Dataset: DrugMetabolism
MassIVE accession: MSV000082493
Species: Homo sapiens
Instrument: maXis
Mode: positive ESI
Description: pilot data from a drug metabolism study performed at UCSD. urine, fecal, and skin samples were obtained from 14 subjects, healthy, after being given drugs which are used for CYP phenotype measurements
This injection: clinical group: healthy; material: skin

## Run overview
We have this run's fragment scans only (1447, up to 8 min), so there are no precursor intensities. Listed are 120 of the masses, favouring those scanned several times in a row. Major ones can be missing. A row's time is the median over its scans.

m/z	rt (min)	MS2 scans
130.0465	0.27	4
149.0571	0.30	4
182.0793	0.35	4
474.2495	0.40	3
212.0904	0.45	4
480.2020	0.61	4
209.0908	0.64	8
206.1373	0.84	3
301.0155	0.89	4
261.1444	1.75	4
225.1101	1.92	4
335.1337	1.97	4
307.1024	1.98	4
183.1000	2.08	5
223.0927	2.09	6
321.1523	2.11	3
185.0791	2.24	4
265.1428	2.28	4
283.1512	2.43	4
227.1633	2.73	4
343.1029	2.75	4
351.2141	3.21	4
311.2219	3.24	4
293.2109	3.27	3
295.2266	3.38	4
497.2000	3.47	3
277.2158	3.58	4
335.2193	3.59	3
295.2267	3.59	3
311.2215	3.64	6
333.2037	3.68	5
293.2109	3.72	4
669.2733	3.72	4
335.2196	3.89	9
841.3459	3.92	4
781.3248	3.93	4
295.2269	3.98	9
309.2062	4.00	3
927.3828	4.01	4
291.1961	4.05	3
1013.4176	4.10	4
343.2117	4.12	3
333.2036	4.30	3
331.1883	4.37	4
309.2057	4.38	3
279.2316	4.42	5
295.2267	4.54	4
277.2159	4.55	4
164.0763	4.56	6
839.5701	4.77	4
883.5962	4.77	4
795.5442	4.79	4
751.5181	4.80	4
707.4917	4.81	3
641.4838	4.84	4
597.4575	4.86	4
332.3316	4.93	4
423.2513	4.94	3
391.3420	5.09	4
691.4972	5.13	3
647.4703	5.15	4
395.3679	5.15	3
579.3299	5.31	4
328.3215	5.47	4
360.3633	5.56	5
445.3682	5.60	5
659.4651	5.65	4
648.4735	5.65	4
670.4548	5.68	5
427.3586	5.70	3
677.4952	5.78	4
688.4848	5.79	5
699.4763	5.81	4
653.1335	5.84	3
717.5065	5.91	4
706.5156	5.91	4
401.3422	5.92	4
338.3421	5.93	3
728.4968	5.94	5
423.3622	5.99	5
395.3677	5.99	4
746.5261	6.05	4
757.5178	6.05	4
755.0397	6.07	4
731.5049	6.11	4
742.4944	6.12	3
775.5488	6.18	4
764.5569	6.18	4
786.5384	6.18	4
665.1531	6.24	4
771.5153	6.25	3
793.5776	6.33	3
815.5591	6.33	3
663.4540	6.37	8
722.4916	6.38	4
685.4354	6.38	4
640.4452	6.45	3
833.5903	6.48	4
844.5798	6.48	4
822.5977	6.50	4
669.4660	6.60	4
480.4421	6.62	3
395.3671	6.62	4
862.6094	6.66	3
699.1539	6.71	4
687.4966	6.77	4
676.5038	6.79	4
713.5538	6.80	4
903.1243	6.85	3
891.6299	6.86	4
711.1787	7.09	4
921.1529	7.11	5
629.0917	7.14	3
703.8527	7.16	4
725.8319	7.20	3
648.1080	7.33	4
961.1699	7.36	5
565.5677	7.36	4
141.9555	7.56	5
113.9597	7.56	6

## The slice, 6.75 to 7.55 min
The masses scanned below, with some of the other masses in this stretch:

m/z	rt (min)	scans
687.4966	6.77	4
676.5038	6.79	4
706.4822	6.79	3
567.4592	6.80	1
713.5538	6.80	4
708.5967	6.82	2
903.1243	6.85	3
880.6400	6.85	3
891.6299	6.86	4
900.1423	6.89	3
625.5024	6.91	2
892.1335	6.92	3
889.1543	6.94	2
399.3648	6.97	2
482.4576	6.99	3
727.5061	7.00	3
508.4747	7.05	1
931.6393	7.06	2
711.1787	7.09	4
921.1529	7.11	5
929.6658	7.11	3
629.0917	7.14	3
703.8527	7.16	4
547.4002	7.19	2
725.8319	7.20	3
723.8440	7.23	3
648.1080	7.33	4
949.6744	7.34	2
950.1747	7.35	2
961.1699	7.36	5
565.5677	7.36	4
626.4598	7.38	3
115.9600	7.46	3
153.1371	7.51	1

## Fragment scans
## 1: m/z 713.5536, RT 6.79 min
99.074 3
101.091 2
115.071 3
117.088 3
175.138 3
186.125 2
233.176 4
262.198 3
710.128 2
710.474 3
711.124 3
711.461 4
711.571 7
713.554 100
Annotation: Formula: undetermined. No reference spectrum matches.

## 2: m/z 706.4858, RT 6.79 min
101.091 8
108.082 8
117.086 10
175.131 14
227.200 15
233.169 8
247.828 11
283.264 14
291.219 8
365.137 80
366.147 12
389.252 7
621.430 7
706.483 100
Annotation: Low-mass fragments fit 108.082 C7H10N+. Formula: undetermined. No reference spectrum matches.

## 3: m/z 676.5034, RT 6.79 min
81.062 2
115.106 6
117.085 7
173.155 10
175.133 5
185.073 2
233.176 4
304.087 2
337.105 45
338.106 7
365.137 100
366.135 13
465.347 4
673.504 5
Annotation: Low-mass fragments fit 173.155 C10H21O2+. Ranked ion formulas (unconfirmed): C40H71NO5P+, score 0.11. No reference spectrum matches.

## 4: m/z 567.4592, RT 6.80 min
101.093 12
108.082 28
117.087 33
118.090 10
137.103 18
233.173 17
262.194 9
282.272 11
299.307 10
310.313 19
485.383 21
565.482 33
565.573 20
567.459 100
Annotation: Low-mass fragments fit 108.082 C7H10N+. Formula: undetermined. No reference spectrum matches.

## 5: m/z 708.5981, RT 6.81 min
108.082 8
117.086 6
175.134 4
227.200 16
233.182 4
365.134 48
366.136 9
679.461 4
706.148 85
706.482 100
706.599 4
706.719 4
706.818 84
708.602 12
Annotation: Ion formula probably C39H82NO9+. Much of the strong signal is not assigned to this ion.

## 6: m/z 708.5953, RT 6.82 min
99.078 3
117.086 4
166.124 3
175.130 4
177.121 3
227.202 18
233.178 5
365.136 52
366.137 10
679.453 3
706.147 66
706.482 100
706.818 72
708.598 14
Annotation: Ion formula probably C39H82NO9+. Much of the strong signal is not assigned to this ion.

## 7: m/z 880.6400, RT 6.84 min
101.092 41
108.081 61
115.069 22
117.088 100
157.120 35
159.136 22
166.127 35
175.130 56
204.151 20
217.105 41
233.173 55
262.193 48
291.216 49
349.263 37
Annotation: Low-mass fragments fit 108.081 C7H10N+. Formula: undetermined. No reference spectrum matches.

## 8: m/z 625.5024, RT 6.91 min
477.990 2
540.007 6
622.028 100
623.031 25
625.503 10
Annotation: Ion formula probably C35H70NaO7+. Another ion of the same compound would help confirm this. Much of the strong signal is not assigned to this ion.

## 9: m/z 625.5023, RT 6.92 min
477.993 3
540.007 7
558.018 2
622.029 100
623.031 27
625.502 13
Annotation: Ion formula probably C35H70NaO7+. Another ion of the same compound would help confirm this. Much of the strong signal is not assigned to this ion.

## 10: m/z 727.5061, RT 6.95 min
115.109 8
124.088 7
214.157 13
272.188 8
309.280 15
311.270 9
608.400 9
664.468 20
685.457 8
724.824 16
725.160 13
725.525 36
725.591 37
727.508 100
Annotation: Neutral losses: C3H6 to 685.457. Formula: undetermined. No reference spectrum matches.

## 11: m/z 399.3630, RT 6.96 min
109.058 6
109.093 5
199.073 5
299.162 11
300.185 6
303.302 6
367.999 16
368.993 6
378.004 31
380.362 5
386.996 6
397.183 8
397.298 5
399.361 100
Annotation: Ion formula probably C28H47O+. A better scan would help confirm this.

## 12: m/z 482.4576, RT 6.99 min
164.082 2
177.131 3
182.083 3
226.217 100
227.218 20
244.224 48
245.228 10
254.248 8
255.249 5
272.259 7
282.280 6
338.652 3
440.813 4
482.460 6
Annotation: Assigned ions: 244.224 C14H30NO2+, 226.217 C14H28NO+. Ion formula probably C30H60NO3+.
Chance of each structure for C30H59NO3 [M+H]+: CCCCCCCCCCCCCCCC(=O)OCCNC(=O)CCCCCCCCCCC (in silico) (0.14); not listed (0.86)

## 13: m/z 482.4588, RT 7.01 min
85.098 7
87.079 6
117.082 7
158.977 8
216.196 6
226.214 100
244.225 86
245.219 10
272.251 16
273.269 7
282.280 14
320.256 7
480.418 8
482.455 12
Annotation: Ion C30H60NO3+, likely [M+H]+ of C30H59NO3; structure open. Likely class: Fatty Acyls. A better scan would help confirm this.

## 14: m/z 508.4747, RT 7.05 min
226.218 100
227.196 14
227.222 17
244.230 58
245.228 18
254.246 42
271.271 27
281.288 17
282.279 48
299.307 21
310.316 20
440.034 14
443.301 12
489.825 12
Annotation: The ion is C32H62NO3+. A better scan would help confirm this.

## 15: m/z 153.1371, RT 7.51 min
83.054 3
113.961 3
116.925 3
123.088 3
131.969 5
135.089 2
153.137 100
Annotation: Ion formula probably C9H17N2+. A better scan would help confirm this.

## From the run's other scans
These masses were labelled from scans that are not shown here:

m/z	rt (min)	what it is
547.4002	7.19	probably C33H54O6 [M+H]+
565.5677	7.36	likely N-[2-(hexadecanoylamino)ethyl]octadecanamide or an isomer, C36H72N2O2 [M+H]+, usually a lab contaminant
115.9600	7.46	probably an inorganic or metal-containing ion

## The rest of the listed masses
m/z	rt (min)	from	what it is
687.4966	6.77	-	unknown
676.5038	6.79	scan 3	unknown
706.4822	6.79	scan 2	unknown
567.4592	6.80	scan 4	unknown
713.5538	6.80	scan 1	unknown
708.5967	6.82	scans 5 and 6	tentatively C39H82NO9+ (the spectrum may be mixed)
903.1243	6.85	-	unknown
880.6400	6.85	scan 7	unknown
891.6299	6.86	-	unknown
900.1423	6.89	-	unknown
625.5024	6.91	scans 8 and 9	tentatively C35H70NaO7+ (the spectrum may be mixed)
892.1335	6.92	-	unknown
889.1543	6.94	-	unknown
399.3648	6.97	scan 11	tentatively C28H47O+
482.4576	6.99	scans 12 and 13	probably C30H59NO3 [M+H]+
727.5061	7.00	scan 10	unknown
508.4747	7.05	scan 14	probably C32H62NO3+
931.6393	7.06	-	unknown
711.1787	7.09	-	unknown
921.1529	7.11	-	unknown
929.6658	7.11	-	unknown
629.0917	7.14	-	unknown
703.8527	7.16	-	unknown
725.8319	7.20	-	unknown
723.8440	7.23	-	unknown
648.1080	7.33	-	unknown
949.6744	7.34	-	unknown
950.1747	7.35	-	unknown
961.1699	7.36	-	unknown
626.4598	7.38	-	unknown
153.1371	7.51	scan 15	tentatively C9H17N2+